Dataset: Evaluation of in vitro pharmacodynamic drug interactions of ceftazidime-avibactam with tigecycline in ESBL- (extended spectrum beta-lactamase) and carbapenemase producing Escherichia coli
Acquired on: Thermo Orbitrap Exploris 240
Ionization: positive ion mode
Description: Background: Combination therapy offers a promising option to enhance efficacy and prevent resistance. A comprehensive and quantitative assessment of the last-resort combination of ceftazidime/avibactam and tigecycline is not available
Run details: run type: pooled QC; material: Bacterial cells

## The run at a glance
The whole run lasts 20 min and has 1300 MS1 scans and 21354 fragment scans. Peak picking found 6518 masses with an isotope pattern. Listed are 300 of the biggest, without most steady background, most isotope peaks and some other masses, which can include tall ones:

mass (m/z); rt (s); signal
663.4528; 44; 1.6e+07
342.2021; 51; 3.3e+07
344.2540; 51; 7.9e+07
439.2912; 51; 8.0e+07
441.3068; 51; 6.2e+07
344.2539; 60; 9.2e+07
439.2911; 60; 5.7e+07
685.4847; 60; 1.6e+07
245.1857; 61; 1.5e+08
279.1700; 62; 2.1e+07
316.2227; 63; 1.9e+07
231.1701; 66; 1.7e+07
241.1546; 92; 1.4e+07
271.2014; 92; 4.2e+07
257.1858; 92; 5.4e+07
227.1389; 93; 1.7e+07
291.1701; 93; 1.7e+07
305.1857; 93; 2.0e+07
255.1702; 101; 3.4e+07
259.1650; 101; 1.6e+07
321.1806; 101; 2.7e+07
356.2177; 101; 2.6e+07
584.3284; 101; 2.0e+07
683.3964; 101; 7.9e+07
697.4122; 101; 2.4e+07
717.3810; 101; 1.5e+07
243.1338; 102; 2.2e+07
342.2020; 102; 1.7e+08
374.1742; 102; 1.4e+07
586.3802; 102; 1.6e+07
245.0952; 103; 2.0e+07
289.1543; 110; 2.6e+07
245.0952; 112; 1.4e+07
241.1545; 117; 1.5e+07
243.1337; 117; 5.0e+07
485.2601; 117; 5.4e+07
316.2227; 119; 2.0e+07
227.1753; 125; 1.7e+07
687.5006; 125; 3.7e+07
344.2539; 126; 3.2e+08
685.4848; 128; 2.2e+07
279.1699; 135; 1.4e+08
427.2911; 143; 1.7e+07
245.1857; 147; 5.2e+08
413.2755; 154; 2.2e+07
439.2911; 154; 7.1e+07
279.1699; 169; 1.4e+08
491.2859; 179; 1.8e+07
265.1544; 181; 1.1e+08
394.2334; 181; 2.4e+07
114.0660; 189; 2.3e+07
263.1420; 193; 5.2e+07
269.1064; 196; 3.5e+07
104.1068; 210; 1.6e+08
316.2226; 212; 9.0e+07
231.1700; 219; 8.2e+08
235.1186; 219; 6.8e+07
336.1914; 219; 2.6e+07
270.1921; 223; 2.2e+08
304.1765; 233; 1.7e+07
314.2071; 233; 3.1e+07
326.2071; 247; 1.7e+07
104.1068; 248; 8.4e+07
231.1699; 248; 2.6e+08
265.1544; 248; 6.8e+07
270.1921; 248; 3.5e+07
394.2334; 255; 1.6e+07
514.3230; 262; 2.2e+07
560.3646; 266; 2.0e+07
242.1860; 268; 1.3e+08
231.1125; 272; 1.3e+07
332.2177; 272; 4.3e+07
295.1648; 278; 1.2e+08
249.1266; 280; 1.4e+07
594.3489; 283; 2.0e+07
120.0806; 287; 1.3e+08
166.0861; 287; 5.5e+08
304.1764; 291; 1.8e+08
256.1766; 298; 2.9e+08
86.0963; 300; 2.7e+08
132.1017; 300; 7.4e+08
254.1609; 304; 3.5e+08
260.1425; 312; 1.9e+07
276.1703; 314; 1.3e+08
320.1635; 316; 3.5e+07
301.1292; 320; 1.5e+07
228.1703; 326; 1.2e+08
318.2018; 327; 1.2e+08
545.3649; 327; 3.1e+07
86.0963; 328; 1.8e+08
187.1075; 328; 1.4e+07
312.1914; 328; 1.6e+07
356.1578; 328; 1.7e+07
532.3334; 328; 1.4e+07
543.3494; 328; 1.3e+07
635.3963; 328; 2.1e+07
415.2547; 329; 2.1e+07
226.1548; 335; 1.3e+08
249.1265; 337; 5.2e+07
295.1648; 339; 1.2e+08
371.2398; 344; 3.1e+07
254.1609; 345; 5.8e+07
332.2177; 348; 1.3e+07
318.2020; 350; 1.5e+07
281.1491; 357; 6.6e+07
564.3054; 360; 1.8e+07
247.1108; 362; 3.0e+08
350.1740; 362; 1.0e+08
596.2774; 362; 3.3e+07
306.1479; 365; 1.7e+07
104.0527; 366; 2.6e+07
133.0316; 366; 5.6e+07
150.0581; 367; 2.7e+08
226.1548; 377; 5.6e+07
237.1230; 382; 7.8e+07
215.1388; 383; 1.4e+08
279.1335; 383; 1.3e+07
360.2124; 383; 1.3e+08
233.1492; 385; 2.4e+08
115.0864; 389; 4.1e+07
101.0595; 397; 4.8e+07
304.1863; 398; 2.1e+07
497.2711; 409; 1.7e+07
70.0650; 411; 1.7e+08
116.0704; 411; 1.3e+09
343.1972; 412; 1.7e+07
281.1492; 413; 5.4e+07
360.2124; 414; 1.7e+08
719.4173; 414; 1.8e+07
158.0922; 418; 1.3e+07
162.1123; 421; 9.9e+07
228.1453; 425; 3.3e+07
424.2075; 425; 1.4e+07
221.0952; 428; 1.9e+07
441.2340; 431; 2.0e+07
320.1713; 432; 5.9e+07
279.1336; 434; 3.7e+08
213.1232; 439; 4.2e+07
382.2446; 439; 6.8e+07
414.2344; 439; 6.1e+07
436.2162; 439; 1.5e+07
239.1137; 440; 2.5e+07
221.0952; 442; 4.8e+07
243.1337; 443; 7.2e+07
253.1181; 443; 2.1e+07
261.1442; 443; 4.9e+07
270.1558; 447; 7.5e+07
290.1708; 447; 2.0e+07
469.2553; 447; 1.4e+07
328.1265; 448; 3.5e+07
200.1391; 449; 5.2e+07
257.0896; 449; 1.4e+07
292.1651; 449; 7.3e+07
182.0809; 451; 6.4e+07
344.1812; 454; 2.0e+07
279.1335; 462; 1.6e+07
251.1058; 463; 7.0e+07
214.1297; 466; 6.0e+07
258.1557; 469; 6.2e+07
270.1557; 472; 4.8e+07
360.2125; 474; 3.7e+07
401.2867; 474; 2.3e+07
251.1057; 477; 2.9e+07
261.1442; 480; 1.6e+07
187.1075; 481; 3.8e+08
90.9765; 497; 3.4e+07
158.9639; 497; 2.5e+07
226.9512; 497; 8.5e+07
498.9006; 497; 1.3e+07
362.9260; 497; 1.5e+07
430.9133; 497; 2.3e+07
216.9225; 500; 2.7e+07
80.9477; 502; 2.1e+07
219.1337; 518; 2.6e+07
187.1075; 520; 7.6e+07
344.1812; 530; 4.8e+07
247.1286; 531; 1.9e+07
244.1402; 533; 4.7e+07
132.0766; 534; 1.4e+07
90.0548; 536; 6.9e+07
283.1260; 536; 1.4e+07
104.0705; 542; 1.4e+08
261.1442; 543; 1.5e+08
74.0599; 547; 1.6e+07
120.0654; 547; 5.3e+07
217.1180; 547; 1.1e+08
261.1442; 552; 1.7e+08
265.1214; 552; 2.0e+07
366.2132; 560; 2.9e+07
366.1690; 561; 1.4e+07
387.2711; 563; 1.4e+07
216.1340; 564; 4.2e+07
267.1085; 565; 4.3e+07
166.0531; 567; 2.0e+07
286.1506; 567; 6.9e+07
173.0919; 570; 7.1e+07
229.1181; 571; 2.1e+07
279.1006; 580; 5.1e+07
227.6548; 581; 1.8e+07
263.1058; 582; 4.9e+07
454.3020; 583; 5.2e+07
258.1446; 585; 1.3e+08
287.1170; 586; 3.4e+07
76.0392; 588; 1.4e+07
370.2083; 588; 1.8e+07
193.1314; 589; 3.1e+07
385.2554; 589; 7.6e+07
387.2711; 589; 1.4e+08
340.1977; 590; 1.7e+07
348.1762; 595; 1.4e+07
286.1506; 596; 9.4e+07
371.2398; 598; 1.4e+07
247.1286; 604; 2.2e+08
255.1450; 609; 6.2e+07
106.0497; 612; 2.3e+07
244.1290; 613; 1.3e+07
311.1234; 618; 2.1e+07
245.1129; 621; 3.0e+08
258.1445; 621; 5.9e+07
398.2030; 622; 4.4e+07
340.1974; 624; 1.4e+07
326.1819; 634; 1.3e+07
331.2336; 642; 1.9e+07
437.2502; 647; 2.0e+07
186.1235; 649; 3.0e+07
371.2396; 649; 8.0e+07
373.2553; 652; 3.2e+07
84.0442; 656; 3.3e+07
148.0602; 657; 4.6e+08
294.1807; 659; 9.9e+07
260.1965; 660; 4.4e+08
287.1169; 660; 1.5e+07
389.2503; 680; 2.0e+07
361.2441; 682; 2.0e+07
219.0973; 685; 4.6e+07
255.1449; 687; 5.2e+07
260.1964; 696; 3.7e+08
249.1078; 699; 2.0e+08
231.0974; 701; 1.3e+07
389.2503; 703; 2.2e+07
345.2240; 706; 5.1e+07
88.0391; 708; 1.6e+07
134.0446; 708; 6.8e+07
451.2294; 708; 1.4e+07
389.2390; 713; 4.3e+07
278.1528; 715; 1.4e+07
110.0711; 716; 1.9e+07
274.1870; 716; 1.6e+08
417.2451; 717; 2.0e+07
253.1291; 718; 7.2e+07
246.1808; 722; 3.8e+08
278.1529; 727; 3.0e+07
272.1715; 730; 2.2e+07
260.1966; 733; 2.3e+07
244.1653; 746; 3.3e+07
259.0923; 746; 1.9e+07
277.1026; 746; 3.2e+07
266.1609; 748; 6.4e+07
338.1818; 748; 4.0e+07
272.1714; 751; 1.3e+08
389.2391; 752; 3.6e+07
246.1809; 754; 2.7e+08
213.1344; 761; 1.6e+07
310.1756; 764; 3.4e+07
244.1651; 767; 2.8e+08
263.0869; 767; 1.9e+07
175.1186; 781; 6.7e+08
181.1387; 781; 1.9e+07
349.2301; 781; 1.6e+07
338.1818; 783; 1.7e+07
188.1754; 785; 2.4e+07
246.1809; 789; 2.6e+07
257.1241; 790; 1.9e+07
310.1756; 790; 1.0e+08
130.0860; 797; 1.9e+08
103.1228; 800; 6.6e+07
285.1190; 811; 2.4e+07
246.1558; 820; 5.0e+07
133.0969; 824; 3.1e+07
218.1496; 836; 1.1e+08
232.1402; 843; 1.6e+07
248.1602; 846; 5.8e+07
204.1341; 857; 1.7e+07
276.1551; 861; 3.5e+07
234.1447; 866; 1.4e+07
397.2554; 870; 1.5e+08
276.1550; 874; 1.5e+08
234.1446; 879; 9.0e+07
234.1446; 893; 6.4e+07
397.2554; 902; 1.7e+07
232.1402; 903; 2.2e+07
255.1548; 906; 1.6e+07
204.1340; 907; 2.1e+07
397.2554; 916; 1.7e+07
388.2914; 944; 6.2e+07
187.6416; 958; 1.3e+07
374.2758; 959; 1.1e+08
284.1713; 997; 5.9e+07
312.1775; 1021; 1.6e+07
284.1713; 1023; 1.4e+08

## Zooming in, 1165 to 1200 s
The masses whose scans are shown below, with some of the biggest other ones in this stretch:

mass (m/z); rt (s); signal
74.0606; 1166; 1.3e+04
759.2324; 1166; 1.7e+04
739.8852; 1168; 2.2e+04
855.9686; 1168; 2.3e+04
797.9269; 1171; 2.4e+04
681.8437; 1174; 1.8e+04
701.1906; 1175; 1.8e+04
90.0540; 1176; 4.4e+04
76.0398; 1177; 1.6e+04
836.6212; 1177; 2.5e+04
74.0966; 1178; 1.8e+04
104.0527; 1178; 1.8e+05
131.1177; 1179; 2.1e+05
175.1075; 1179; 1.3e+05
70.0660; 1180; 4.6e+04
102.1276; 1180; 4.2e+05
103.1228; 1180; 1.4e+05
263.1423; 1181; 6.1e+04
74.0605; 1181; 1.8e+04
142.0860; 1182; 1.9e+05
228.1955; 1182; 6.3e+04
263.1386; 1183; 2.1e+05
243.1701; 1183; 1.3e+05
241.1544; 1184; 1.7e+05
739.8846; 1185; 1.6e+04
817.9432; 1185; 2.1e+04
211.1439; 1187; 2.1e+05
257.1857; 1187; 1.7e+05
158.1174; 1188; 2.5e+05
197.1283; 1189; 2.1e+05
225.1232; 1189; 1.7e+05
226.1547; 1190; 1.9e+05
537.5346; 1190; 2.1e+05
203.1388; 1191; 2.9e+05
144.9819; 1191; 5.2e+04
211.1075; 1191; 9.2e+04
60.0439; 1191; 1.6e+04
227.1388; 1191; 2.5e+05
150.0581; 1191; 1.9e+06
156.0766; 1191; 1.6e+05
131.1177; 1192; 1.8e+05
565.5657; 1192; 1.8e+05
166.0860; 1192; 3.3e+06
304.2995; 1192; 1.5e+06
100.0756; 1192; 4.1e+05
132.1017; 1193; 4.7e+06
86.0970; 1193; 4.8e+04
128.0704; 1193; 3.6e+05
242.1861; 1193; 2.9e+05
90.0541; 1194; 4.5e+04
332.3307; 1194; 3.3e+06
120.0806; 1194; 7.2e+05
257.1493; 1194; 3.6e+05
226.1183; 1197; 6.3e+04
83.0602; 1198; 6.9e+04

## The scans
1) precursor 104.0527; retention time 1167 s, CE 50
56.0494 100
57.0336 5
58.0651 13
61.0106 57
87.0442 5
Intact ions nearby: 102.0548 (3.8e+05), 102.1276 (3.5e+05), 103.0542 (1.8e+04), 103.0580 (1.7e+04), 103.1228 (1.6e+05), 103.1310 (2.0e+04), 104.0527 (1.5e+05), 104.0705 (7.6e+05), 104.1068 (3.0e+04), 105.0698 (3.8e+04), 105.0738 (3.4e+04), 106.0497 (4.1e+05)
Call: Composition C4H10NS+; not identified further. Possibly formed in the source.
Peak assignments: 56.0494 C3H6N+ (loss of CH4S); 58.0651 C3H8N+ (loss of CH2S); 61.0106 C2H5S+ (loss of C2H5N)

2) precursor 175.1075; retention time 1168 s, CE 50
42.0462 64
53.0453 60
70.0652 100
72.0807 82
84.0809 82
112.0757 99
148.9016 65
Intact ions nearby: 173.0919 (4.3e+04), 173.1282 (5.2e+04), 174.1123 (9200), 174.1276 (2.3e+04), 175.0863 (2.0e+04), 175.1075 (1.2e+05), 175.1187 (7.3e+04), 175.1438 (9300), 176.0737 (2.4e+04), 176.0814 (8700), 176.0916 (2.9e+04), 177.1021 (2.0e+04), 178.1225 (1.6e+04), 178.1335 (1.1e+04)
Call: Composition C7H15N2O3+; not identified further. Class: Carboxylic acids and derivatives.
Ranked candidates for C7H14N2O3 [M+H]+: N-epsilon-Formyl-L-lysine, NC(CCCCNC=O)C(=O)O, p=0.19; not listed, p=0.81
Peak assignments: 70.0652 C4H8N+; 72.0807 C4H10N+; 84.0809 C5H10N+ (loss of C2H5NO3); 112.0757 C6H10NO+ (loss of CH5NO2)

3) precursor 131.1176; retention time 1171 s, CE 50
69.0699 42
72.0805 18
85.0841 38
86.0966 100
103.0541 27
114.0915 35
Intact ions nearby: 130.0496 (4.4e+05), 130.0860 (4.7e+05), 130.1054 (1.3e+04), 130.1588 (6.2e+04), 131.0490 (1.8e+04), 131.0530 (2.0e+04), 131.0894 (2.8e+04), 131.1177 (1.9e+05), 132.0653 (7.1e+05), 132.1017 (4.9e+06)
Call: C6H15N2O+; most likely C6H14N2O as [M+H]+. No structure assigned. Class: Carboxylic acids and derivatives.
Ranked candidates for C6H14N2O [M+H]+: N-(5-aminopentyl)formamide, NCCCCCNC=O, p=0.45; not listed, p=0.55
Peak assignments: 69.0699 C5H9+ (loss of CH6N2O); 72.0805 C4H10N+ (loss of C2H5NO); 86.0966 C5H12N+ (loss of CH3NO); 114.0915 C6H12NO+ (loss of NH3)

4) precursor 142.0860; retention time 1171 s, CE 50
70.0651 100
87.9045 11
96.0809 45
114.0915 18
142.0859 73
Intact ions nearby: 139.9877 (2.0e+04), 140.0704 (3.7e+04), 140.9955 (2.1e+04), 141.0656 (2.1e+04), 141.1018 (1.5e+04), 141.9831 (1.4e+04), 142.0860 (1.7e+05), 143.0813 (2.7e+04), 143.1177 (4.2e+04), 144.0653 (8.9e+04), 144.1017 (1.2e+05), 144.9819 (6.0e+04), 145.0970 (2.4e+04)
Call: Composition C7H12NO2+; not identified further.
Ranked candidates for C7H11NO2 [M+H]+: CC1OC(=O)C2CCCN12, p=0.18; not listed, p=0.82
Peak assignments: 70.0651 C4H8N+ (loss of C3H4O2); 96.0809 C6H10N+ (loss of CH2O2); 114.0915 C6H12NO+ (loss of CO); 142.0859 C7H12NO2+ (precursor)

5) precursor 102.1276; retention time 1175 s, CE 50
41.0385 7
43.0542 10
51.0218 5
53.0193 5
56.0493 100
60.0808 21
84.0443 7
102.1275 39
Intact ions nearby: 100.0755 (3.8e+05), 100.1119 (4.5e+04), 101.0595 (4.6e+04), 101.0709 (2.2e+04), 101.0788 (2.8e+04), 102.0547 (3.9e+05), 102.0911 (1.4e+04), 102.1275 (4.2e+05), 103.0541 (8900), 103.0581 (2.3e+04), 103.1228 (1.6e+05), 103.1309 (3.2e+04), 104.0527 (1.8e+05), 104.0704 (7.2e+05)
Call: Composition C6H16N+; not identified further.

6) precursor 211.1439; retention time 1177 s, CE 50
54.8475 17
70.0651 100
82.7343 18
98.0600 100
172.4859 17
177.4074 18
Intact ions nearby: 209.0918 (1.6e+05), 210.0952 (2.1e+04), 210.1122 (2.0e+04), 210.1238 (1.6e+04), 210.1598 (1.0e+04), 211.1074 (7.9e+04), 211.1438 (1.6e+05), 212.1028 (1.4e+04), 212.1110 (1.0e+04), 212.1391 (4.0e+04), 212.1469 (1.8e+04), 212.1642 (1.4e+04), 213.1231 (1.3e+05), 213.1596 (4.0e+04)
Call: C11H19N2O2+; most likely C11H18N2O2 as [M+H]+. No structure assigned. Class: Carboxylic acids and derivatives. A better scan would help confirm this.
Ranked candidates for C11H18N2O2 [M+H]+: Cyclo(proline-leucine), CC(C)CC1NC(=O)C2CCCN2C1=O, p=0.33; not listed, p=0.67
Peak assignments: 70.0651 C4H8N+; 98.0600 C5H8NO+

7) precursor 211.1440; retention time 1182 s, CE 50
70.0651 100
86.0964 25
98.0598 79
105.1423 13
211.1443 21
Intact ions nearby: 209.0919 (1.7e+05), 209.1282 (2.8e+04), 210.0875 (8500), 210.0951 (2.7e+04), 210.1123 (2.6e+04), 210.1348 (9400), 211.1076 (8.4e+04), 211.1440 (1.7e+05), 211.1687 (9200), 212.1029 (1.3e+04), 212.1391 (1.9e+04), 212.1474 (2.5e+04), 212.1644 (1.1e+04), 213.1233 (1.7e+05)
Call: C11H19N2O2+; most likely C11H18N2O2 as [M+H]+. No structure assigned. Class: Carboxylic acids and derivatives.
Peak assignments: 70.0651 C4H8N+; 86.0964 C5H12N+; 98.0598 C5H8NO+; 211.1443 C11H19N2O2+ (precursor)

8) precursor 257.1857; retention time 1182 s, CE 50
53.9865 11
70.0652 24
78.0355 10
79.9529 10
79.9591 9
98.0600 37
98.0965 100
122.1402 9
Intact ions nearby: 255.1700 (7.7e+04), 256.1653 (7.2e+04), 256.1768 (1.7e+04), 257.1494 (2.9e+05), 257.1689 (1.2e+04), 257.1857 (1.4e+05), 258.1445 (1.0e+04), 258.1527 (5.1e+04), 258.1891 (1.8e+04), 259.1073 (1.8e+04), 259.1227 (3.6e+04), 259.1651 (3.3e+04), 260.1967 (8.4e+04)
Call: Tentative composition C13H25N2O3+. The spectrum may be mixed.
Peak assignments: 70.0652 C4H8N+; 98.0600 C5H8NO+; 98.0965 C6H12N+

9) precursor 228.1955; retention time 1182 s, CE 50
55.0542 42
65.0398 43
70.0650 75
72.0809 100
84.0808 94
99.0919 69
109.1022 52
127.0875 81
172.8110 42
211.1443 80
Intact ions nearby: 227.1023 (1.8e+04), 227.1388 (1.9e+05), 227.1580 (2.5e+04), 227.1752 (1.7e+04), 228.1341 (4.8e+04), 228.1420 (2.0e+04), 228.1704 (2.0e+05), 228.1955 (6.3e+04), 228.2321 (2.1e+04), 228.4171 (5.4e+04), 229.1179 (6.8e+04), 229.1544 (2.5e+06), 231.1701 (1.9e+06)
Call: C13H26NO2+; most likely C13H25NO2 as [M+H]+. No structure assigned. The spectrum may be mixed.

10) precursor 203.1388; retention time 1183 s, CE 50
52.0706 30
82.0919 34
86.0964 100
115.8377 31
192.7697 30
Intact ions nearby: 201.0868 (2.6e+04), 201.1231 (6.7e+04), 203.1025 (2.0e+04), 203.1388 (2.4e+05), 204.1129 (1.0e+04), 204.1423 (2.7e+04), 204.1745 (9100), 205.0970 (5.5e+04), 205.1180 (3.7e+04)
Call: Tentative composition C9H19N2O3+. Much of the strong signal is not assigned to this ion.

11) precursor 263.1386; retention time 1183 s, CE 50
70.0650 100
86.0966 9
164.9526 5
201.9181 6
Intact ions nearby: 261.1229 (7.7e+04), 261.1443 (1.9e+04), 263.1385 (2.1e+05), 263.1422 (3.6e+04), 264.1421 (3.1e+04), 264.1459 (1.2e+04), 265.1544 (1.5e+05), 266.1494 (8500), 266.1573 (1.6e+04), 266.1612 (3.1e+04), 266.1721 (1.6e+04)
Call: C14H19N2O3+; most likely C14H18N2O3 as [M+H]+. No structure assigned.
Ranked candidates for C14H18N2O3 [M+H]+: Prolylyphenylalanine, O=C(O)C(Cc1ccccc1)NC(=O)C1CCCN1, p=0.29; not listed, p=0.71
Peak assignments: 70.0650 C4H8N+; 86.0966 C5H12N+

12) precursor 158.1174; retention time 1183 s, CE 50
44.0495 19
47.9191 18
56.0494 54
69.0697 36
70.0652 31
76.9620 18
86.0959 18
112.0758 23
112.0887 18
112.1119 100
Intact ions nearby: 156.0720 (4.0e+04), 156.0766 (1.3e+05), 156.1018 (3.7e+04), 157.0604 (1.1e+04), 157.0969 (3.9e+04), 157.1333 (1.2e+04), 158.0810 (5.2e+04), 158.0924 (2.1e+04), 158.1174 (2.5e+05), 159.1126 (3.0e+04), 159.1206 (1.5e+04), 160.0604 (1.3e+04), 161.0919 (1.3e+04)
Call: C8H16NO2+; most likely C8H15NO2 as [M+H]+. No structure assigned. Class: Carboxylic acids and derivatives.
Ranked candidates for C8H15NO2 [M+H]+: 2-(ethenylamino)-4-methylpentanoic acid, C=CNC(CC(C)C)C(=O)O, p=0.18; 2-methyl-4-(2-methylpropyl)-1,3-oxazolidin-5-one, CC(C)CC1NC(C)OC1=O, p=0.09; 2-(pentylideneamino)propanoic acid, CCCCC=NC(C)C(=O)O, p=0.06; C=CNC(C(=O)O)C(C)CC (in silico), p=0.05; not listed, p=0.62
Peak assignments: 44.0495 C2H6N+; 56.0494 C3H6N+; 69.0697 C5H9+ (loss of C3H7NO2); 70.0652 C4H8N+ (loss of C4H8O2); 86.0959 C5H12N+ (loss of C3H4O2); 112.0758 C6H10NO+ (loss of C2H6O); 112.1119 C7H14N+ (loss of CH2O2)

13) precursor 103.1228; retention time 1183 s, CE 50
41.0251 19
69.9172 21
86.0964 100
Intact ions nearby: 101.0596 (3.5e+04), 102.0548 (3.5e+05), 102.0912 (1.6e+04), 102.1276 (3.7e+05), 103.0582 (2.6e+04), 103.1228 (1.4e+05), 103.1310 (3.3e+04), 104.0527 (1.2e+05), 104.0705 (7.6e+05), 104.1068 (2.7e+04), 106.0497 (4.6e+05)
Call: C5H15N2+; most likely C5H14N2 as [M+H]+. No structure assigned. Class: Organonitrogen compounds.
Peak assignments: 86.0964 C5H12N+ (loss of NH3)

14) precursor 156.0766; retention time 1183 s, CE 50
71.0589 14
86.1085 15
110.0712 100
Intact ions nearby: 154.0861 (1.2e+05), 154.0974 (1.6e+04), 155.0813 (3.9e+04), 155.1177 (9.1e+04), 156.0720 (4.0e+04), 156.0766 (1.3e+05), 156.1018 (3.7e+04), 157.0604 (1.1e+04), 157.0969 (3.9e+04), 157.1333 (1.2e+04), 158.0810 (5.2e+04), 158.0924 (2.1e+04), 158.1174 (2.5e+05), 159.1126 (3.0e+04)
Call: C6H10N3O2+; most likely C6H9N3O2 as [M+H]+. No structure assigned.
Ranked candidates for C6H9N3O2 [M+H]+: histidine, NC(Cc1c[nH]cn1)C(=O)O, p=0.37; Cc1ncc(N)n1CC(=O)O (in silico), p=0.03; not listed, p=0.60
Peak assignments: 110.0712 C5H8N3+ (loss of CH2O2)

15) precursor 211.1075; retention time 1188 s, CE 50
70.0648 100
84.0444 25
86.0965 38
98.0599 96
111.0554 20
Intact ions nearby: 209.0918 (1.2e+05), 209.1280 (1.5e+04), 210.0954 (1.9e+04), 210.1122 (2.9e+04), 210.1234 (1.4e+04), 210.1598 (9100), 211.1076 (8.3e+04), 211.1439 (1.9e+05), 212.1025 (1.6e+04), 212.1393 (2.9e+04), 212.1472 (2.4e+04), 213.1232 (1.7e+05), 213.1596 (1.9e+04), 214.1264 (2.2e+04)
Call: Composition C10H15N2O3+; not identified further.
Peak assignments: 70.0648 C4H8N+; 84.0444 C4H6NO+; 86.0965 C5H12N+; 98.0599 C5H8NO+; 111.0554 C5H7N2O+

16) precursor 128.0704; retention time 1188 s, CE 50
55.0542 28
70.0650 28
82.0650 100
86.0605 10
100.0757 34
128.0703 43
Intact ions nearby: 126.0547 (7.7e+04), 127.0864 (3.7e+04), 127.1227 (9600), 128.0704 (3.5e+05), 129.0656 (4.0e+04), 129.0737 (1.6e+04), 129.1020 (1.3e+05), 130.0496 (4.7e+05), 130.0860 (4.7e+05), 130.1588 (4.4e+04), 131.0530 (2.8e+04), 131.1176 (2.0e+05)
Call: C6H10NO2+; most likely C6H9NO2 as [M+H]+. No structure assigned.
Peak assignments: 55.0542 C4H7+ (loss of C2H3NO2); 70.0650 C4H8N+ (loss of C2H2O2); 82.0650 C5H8N+ (loss of CH2O2); 86.0605 C4H8NO+ (loss of C2H2O); 100.0757 C5H10NO+ (loss of CO); 128.0703 C6H10NO2+ (precursor)

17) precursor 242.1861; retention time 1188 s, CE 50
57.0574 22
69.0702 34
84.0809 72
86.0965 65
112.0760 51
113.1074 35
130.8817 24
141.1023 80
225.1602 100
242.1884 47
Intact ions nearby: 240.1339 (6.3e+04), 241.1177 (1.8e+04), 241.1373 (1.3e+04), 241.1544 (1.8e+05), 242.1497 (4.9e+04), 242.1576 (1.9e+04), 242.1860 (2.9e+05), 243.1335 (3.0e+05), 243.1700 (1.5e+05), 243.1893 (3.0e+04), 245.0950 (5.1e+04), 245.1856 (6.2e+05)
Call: C12H24N3O2+; most likely C12H23N3O2 as [M+H]+. No structure assigned.
Ranked candidates for C12H23N3O2 [M+H]+: 3-(4-aminobutyl)-6-(2-methylpropyl)piperazine-2,5-dione, CC(C)CC1NC(=O)C(CCCCN)NC1=O, p=0.34; 3-(4-aminobutyl)-6-[(2S)-butan-2-yl]piperazine-2,5-dione, CCC(C)C1NC(=O)C(CCCCN)NC1=O (in silico), p=0.12; not listed, p=0.54
Peak assignments: 69.0702 C5H9+; 84.0809 C5H10N+; 86.0965 C5H12N+; 112.0760 C6H10NO+; 113.1074 C6H13N2+; 141.1023 C7H13N2O+; 225.1602 C12H21N2O2+ (loss of NH3); 242.1884 C12H24N3O2+ (precursor)

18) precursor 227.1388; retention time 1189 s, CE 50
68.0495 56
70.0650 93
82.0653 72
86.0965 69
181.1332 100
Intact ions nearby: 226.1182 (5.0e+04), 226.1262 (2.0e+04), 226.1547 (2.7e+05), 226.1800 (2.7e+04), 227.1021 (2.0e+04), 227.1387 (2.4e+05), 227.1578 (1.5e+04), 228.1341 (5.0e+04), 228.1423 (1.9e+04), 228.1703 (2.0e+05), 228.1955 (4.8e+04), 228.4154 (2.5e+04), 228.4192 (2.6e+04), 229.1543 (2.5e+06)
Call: C11H19N2O3+; most likely C11H18N2O3 as [M+H]+. No structure assigned. Class: Carboxylic acids and derivatives.
Peak assignments: 68.0495 C4H6N+; 70.0650 C4H8N+; 82.0653 C5H8N+; 86.0965 C5H12N+; 181.1332 C10H17N2O+ (loss of CH2O2)

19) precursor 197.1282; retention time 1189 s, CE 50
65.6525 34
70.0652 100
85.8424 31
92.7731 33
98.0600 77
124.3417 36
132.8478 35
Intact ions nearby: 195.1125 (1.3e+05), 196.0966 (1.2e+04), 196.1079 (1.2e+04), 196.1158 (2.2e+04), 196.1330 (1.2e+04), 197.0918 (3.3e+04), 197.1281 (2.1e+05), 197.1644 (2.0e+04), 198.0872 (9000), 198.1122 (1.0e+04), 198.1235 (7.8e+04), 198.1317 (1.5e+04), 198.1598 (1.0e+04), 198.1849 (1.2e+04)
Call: C10H17N2O2+; most likely C10H16N2O2 as [M+H]+. No structure assigned.
Peak assignments: 70.0652 C4H8N+; 98.0600 C5H8NO+ (loss of C5H9NO)

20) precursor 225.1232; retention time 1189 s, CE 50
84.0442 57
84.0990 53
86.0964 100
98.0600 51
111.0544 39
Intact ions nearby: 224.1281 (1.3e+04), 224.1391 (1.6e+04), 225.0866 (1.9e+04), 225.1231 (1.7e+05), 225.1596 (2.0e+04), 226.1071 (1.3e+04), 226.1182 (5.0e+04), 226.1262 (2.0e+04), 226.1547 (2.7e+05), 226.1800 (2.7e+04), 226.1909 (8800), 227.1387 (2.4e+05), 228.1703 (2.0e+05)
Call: Composition C11H17N2O3+; not identified further.
Ranked candidates for C11H18N2O4 [M+H-H2O]+: Pyroglutamylleucine, CC(C)CC(NC(=O)C1CCC(=O)N1)C(=O)O, p=0.11; not listed, p=0.89
Peak assignments: 84.0442 C4H6NO+; 86.0964 C5H12N+; 98.0600 C5H8NO+; 111.0544 C5H7N2O+

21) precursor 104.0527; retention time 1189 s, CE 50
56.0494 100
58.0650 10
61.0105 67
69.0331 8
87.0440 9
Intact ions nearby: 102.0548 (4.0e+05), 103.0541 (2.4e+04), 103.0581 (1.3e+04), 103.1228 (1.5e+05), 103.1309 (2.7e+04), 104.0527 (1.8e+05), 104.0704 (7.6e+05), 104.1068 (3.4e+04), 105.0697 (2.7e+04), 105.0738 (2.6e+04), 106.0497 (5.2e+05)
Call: C4H10NS+; most likely C4H9NS as [M+H]+. No structure assigned.
Ranked candidates for C4H9NS [M+H]+: CSCCC=N (in silico), p=0.17; 1-(methylsulfanylmethyl)aziridine, CSCN1CC1, p=0.10; N-(methylsulfanylmethyl)ethenamine, C=CNCSC, p=0.05; not listed, p=0.68
Peak assignments: 56.0494 C3H6N+ (loss of CH4S); 58.0650 C3H8N+ (loss of CH2S); 61.0105 C2H5S+ (loss of C2H5N)

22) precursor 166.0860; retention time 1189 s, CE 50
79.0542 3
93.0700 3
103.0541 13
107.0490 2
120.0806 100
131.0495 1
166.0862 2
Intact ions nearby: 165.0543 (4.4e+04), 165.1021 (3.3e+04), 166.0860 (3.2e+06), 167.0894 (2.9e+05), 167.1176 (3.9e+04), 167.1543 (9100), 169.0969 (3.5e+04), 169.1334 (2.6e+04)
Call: Level 2: Phenylalanine | C9H11NO2 | [M+H]+ | NC(Cc1ccccc1)C(=O)O. (Organic acids and derivatives > Carboxylic acids and derivatives).
Peak assignments: 79.0542 C6H7+ (loss of C3H5NO2); 93.0700 C7H9+ (loss of C2H3NO2); 103.0541 C8H7+ (loss of CH5NO2); 107.0490 C7H7O+ (loss of C2H5NO); 120.0806 C8H10N+ (loss of CH2O2); 131.0495 C9H7O+ (loss of H2O + NH3); 166.0862 C9H12NO2+ (precursor)

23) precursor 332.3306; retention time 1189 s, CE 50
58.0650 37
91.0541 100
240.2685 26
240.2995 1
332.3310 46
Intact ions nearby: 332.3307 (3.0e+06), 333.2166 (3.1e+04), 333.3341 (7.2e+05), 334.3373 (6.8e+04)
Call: [M]+ of C23H42N: Benzyl-dimethyl-tetradecylammonium, CCCCCCCCCCCCCC[N+](C)(C)Cc1ccccc1, or an isomer much like it. Class: Benzene and substituted derivatives.
Peak assignments: 58.0650 C3H8N+; 91.0541 C7H7+; 240.2685 C16H34N+ (loss of C7H8); 332.3310 C23H42N+ (precursor)

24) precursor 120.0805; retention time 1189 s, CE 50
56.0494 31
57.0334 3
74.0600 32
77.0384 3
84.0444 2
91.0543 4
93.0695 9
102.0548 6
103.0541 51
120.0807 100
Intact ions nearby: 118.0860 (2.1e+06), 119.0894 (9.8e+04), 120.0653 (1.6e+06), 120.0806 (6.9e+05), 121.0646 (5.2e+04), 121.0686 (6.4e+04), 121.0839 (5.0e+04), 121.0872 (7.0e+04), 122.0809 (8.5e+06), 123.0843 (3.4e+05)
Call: Composition C8H10N+; not identified further. Possibly formed in the source.
Peak assignments: 56.0494 C3H6N+ (loss of C5H4); 77.0384 C6H5+ (loss of C2H5N); 91.0543 C7H7+ (loss of CH3N); 93.0695 C7H9+ (loss of HCN); 103.0541 C8H7+ (loss of NH3); 120.0807 C8H10N+ (precursor)

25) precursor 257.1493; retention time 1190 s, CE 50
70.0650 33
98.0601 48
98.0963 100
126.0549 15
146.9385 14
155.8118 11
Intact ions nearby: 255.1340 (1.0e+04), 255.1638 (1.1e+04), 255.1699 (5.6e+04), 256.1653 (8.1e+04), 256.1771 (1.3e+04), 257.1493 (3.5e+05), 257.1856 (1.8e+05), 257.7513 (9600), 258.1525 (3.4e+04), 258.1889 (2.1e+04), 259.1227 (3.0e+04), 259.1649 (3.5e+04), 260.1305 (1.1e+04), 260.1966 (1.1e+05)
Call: C12H21N2O4+; most likely C12H20N2O4 as [M+H]+. No structure assigned. Class: Carboxylic acids and derivatives.
Ranked candidates for C12H20N2O4 [M+H]+: CCC(C)C(NC(=O)CN1CCCC1=O)C(=O)O, p=0.10; CC(C)CC(NC(=O)C1CCCN1C=O)C(=O)O (in silico), p=0.06; CCC(C)C(NC(=O)C1CCCN1C=O)C(=O)O (in silico), p=0.05; CC(C)CC(NC(=O)CN1CCCC1=O)C(=O)O, p=0.03; not listed, p=0.76
Peak assignments: 70.0650 C4H8N+; 98.0601 C5H8NO+; 98.0963 C6H12N+; 126.0549 C6H8NO2+

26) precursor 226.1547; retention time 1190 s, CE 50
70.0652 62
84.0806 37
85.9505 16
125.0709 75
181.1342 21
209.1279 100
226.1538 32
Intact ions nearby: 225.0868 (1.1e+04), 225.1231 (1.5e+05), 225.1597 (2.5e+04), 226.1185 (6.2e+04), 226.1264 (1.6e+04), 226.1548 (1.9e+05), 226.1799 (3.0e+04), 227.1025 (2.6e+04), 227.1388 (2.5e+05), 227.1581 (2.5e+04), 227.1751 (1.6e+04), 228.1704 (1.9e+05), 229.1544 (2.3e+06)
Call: C11H20N3O2+; most likely C11H19N3O2 as [M+H]+. No structure assigned. Class: Carboxylic acids and derivatives.
Peak assignments: 70.0652 C4H8N+; 84.0806 C5H10N+; 125.0709 C6H9N2O+; 181.1342 C10H17N2O+ (loss of CH3NO); 209.1279 C11H17N2O2+ (loss of NH3); 226.1538 C11H20N3O2+ (precursor)

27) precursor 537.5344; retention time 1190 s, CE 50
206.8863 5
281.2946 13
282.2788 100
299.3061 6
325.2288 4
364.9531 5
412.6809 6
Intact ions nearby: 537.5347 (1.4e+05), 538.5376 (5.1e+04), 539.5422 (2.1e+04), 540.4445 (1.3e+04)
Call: C34H69N2O2+; most likely C34H68N2O2 as [M+H]+. No structure assigned. Class: Fatty Acyls.
Ranked candidates for C34H68N2O2 [M+H]+: N-[2-(hexadecanoylamino)ethyl]hexadecanamide, CCCCCCCCCCCCCCCC(=O)NCCNC(=O)CCCCCCCCCCCCCCC, p=0.55; 2-hexyl-N-[2-(2-hexyldecanoylamino)ethyl]decanamide, CCCCCCCCC(CCCCCC)C(=O)NCCNC(=O)C(CCCCCC)CCCCCCCC, p=0.04; not listed, p=0.41
Peak assignments: 281.2946 C18H37N2+; 282.2788 C18H36NO+; 299.3061 C18H39N2O+

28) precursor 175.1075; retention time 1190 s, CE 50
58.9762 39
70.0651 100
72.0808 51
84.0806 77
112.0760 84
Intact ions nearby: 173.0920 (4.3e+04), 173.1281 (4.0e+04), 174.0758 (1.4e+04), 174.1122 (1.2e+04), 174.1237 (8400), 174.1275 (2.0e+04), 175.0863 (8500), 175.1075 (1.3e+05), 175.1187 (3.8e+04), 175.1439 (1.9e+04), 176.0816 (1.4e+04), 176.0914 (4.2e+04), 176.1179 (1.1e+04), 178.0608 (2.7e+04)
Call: Composition C7H15N2O3+; not identified further. Class: Carboxylic acids and derivatives.
Ranked candidates for C7H14N2O3 [M+H]+: N-epsilon-Formyl-L-lysine, NC(CCCCNC=O)C(=O)O, p=0.20; not listed, p=0.80
Peak assignments: 70.0651 C4H8N+; 72.0808 C4H10N+; 84.0806 C5H10N+ (loss of C2H5NO3); 112.0760 C6H10NO+ (loss of CH5NO2)

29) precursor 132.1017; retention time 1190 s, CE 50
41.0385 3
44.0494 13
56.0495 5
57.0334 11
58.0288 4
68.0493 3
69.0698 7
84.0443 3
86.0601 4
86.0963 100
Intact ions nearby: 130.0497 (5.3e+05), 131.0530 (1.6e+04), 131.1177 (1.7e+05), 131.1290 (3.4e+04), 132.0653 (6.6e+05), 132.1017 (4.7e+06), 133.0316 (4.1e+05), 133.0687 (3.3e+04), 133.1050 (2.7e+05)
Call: [M+H]+ of C6H13NO2. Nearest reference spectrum Leucine, C(C)(C)CC(N)C(=O)O; the fit is partial, so an isomer is as likely. The spectrum does not separate it from Norleucine (CCCCC(N)C(=O)O). Class: Organic acids and derivatives / Carboxylic acids and derivatives.
Peak assignments: 41.0385 C3H5+ (loss of C3H9NO2); 44.0494 C2H6N+ (loss of C4H8O2); 69.0698 C5H9+ (loss of CH5NO2); 86.0963 C5H12N+ (loss of CH2O2)

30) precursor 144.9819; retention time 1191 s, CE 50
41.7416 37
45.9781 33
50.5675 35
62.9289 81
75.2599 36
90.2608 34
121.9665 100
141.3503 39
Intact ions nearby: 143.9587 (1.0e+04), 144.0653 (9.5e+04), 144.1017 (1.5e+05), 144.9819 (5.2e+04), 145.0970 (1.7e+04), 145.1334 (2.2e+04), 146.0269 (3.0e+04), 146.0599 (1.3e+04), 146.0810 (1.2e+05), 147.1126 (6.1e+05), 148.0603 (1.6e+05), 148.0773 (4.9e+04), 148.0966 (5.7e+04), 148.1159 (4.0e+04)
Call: Likely inorganic or metal-containing ion. A better scan would help confirm this.

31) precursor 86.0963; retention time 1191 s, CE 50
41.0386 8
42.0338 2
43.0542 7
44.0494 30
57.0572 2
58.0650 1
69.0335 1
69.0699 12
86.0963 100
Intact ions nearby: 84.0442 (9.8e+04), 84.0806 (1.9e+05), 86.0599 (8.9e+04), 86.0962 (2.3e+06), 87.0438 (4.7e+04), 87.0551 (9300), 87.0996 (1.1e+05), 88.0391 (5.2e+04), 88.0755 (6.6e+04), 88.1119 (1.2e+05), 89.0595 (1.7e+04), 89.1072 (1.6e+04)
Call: Composition C5H12N+; not identified further. Possibly formed in the source.
Peak assignments: 41.0386 C3H5+ (loss of C2H7N); 42.0338 C2H4N+ (loss of C3H8); 43.0542 C3H7+ (loss of C2H5N); 44.0494 C2H6N+ (loss of C3H6); 58.0650 C3H8N+ (loss of C2H4); 69.0699 C5H9+ (loss of NH3); 86.0963 C5H12N+ (precursor)

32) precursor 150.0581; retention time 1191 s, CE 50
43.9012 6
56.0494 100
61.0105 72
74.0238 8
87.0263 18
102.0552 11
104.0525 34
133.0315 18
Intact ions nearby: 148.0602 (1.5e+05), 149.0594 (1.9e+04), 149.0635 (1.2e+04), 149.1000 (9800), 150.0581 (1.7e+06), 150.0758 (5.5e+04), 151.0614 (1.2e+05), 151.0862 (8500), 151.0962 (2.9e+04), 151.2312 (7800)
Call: Putatively Methionine (C5H11NO2S, [M+H]+): CSCCC(N)C(=O)O. Compound class: Organic acids and derivatives / Carboxylic acids and derivatives.
Peak assignments: 56.0494 C3H6N+ (loss of C2H6O2S); 61.0105 C2H5S+ (loss of C3H7NO2); 74.0238 C2H4NO2+ (loss of C3H8S); 87.0263 C4H7S+ (loss of CH5NO2); 102.0552 C4H8NO2+ (loss of CH4S); 104.0525 C4H10NS+ (loss of CH2O2); 133.0315 C5H9O2S+ (loss of NH3)

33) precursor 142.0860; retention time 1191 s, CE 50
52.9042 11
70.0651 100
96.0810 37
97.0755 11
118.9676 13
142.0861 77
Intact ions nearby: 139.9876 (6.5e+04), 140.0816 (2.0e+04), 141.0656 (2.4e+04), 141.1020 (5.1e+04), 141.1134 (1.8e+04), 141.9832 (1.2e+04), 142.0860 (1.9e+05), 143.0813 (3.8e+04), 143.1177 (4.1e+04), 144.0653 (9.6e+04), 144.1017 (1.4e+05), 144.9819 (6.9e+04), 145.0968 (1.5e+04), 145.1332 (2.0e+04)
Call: Composition C7H12NO2+; not identified further.
Peak assignments: 70.0651 C4H8N+ (loss of C3H4O2); 96.0810 C6H10N+ (loss of CH2O2); 142.0861 C7H12NO2+ (precursor)

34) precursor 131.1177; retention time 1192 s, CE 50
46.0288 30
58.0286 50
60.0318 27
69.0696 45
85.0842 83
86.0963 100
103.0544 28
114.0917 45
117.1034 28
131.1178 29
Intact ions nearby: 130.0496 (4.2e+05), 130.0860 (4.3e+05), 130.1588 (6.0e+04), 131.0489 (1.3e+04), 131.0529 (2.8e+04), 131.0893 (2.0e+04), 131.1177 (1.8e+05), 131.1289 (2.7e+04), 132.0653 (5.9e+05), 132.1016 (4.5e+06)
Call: C6H15N2O+; most likely C6H14N2O as [M+H]+. No structure assigned. Class: Carboxylic acids and derivatives.
Ranked candidates for C6H14N2O [M+H]+: N-(5-aminopentyl)formamide, NCCCCCNC=O, p=0.45; not listed, p=0.55
Peak assignments: 46.0288 CH4NO+ (loss of C5H11N); 58.0286 C2H4NO+ (loss of C4H11N); 69.0696 C5H9+ (loss of CH6N2O); 86.0963 C5H12N+ (loss of CH3NO); 114.0917 C6H12NO+ (loss of NH3); 131.1178 C6H15N2O+ (precursor)

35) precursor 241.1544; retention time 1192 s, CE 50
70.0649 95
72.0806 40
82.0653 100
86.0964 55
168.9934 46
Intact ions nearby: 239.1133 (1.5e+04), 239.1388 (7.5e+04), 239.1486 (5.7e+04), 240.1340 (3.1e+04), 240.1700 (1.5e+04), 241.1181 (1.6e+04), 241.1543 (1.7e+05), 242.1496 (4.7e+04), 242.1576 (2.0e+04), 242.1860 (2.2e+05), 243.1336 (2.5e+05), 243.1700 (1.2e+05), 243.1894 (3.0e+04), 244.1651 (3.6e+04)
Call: C12H21N2O3+; most likely C12H20N2O3 as [M+H]+. No structure assigned. Class: Carboxylic acids and derivatives.
Peak assignments: 70.0649 C4H8N+; 72.0806 C4H10N+; 82.0653 C5H8N+; 86.0964 C5H12N+

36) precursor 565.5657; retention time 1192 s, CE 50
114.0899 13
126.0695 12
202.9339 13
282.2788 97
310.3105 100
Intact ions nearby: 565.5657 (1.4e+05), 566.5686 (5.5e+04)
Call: Composition C36H73N2O2+; not identified further.
Ranked candidates for C36H72N2O2 [M+H]+: N-[2-(hexadecanoylamino)ethyl]octadecanamide, CCCCCCCCCCCCCCCCCC(=O)NCCNC(=O)CCCCCCCCCCCCCCC, p=0.37; N-[4-(hexadecanoylamino)butyl]hexadecanamide, CCCCCCCCCCCCCCCC(=O)NCCCCNC(=O)CCCCCCCCCCCCCCC, p=0.03; not listed, p=0.60
Peak assignments: 282.2788 C18H36NO+; 310.3105 C20H40NO+

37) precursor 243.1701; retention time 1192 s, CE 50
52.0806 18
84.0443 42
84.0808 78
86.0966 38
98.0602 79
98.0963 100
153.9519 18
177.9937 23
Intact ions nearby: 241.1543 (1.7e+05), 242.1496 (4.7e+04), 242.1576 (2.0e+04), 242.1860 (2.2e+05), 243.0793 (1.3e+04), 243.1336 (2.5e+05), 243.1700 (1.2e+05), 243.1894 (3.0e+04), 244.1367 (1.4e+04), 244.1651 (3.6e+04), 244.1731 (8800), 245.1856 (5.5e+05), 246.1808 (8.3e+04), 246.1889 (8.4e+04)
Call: Composition C12H23N2O3+; not identified further.
Peak assignments: 84.0443 C4H6NO+; 84.0808 C5H10N+; 86.0966 C5H12N+; 98.0602 C5H8NO+; 98.0963 C6H12N+

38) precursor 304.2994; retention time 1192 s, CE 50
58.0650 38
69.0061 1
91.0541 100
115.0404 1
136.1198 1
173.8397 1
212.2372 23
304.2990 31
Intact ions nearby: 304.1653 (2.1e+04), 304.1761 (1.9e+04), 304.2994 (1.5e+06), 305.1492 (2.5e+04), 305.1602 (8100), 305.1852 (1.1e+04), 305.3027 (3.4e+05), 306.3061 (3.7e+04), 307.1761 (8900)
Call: Composition C21H38N+; not identified further. Class: Benzene and substituted derivatives.
Peak assignments: 58.0650 C3H8N+; 91.0541 C7H7+; 212.2372 C14H30N+ (loss of C7H8); 304.2990 C21H38N+ (precursor)

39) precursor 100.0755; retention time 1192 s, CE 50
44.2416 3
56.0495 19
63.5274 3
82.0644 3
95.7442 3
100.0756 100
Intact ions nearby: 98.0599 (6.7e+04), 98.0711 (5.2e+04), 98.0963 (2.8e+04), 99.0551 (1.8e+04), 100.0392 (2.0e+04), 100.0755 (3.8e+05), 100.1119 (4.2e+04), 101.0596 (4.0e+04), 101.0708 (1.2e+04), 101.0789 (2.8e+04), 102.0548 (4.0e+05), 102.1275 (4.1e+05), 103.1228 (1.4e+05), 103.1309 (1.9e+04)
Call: Composition C5H10NO+; not identified further.
Peak assignments: 56.0495 C3H6N+ (loss of C2H4O); 82.0644 C5H8N+ (loss of H2O); 100.0756 C5H10NO+ (precursor)

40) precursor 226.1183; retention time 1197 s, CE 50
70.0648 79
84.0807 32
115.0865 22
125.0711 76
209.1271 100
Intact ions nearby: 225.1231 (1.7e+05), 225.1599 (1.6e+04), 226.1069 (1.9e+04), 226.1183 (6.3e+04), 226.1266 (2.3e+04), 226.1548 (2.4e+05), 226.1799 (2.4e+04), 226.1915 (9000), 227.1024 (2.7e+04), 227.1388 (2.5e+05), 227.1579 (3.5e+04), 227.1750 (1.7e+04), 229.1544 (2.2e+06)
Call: Composition C10H16N3O3+; not identified further. Another ion of the same compound would help confirm this. The spectrum may be mixed.
Peak assignments: 70.0648 C4H8N+; 84.0807 C5H10N+; 115.0865 C5H11N2O+; 125.0711 C6H9N2O+

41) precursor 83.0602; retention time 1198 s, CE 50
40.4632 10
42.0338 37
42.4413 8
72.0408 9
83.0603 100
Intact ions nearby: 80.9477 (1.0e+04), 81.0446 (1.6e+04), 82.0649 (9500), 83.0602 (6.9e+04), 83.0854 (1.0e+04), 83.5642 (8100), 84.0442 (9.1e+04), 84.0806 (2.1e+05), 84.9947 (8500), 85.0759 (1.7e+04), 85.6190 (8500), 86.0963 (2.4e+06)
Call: Composition C4H7N2+; not identified further. A better scan would help confirm this.
Peak assignments: 42.0338 C2H4N+ (loss of C2H3N); 83.0603 C4H7N2+ (precursor)

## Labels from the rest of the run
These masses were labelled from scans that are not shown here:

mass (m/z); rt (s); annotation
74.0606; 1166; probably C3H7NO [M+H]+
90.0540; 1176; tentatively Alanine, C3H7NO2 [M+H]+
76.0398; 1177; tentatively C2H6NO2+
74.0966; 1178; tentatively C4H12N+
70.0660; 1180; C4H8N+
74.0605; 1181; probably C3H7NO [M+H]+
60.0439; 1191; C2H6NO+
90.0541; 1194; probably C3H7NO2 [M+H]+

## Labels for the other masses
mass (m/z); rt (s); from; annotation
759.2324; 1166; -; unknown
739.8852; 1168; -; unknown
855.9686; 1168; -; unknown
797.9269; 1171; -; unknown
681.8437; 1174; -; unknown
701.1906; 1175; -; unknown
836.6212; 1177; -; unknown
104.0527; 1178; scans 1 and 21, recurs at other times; probably C4H9NS [M+H]+ (perhaps background, or a peak's tail)
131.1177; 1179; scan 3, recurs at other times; probably C6H14N2O [M+H]+ (perhaps background, or a peak's tail)
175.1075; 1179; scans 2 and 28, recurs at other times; C7H15N2O3+ (perhaps background, or a peak's tail)
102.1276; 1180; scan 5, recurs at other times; probably C6H16N+ (perhaps background, or a peak's tail)
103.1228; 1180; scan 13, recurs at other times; probably C5H14N2 [M+H]+ (perhaps background, or a peak's tail)
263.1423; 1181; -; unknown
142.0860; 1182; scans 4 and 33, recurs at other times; C7H12NO2+ (perhaps background, or a peak's tail)
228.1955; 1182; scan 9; probably C13H25NO2 [M+H]+ (the spectrum may be mixed)
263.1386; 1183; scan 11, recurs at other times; probably C14H18N2O3 [M+H]+ (perhaps background, or a peak's tail)
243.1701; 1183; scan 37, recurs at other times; C12H23N2O3+ (perhaps background, or a peak's tail)
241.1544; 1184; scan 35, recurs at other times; probably C12H20N2O3 [M+H]+ (perhaps background, or a peak's tail)
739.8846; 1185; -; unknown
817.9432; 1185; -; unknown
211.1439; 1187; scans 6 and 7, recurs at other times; probably C11H18N2O2 [M+H]+ (perhaps background, or a peak's tail)
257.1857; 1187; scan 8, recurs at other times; tentatively C13H25N2O3+ (the spectrum may be mixed) (perhaps background, or a peak's tail)
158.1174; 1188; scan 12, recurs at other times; probably C8H15NO2 [M+H]+ (perhaps background, or a peak's tail)
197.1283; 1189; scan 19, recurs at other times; probably C10H16N2O2 [M+H]+ (perhaps background, or a peak's tail)
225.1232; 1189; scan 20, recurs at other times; C11H17N2O3+ (perhaps background, or a peak's tail)
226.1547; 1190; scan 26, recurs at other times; probably C11H19N3O2 [M+H]+ (perhaps background, or a peak's tail)
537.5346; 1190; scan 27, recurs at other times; probably C34H68N2O2 [M+H]+ (perhaps background, or a peak's tail)
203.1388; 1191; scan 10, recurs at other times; tentatively C9H19N2O3+ (the spectrum may be mixed) (perhaps background, or a peak's tail)
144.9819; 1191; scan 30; probably an inorganic or metal-containing ion
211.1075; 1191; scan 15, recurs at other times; C10H15N2O3+ (perhaps background, or a peak's tail)
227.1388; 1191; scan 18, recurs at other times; probably C11H18N2O3 [M+H]+ (perhaps background, or a peak's tail)
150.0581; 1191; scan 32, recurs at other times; putatively Methionine, C5H11NO2S [M+H]+ (perhaps background, or a peak's tail)
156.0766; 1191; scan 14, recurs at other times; probably C6H9N3O2 [M+H]+ (perhaps background, or a peak's tail)
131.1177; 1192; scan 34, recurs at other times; probably C6H14N2O [M+H]+ (perhaps background, or a peak's tail)
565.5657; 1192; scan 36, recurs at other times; C36H73N2O2+ (perhaps background, or a peak's tail)
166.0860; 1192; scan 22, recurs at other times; putatively Phenylalanine, C9H11NO2 [M+H]+ (perhaps background, or a peak's tail)
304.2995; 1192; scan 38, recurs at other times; C21H38N+ (perhaps background, or a peak's tail)
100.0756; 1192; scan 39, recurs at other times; C5H10NO+ (perhaps background, or a peak's tail)
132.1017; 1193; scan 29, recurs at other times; tentatively Leucine or an isomer, C6H13NO2 [M+H]+ (perhaps background, or a peak's tail)
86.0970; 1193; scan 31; C5H12N+
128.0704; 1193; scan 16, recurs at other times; probably C6H9NO2 [M+H]+ (perhaps background, or a peak's tail)
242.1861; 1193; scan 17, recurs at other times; probably C12H23N3O2 [M+H]+ (perhaps background, or a peak's tail)
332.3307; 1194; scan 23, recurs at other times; Benzyl-dimethyl-tetradecylammonium or an isomer, C23H42N [M]+, usually a lab contaminant (perhaps background, or a peak's tail)
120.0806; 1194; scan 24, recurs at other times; C8H10N+ (perhaps background, or a peak's tail)
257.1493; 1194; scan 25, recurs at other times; probably C12H20N2O4 [M+H]+ (perhaps background, or a peak's tail)
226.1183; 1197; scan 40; probably C10H16N3O3+ (the spectrum may be mixed)
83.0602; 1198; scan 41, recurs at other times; probably C4H7N2+ (perhaps background, or a peak's tail)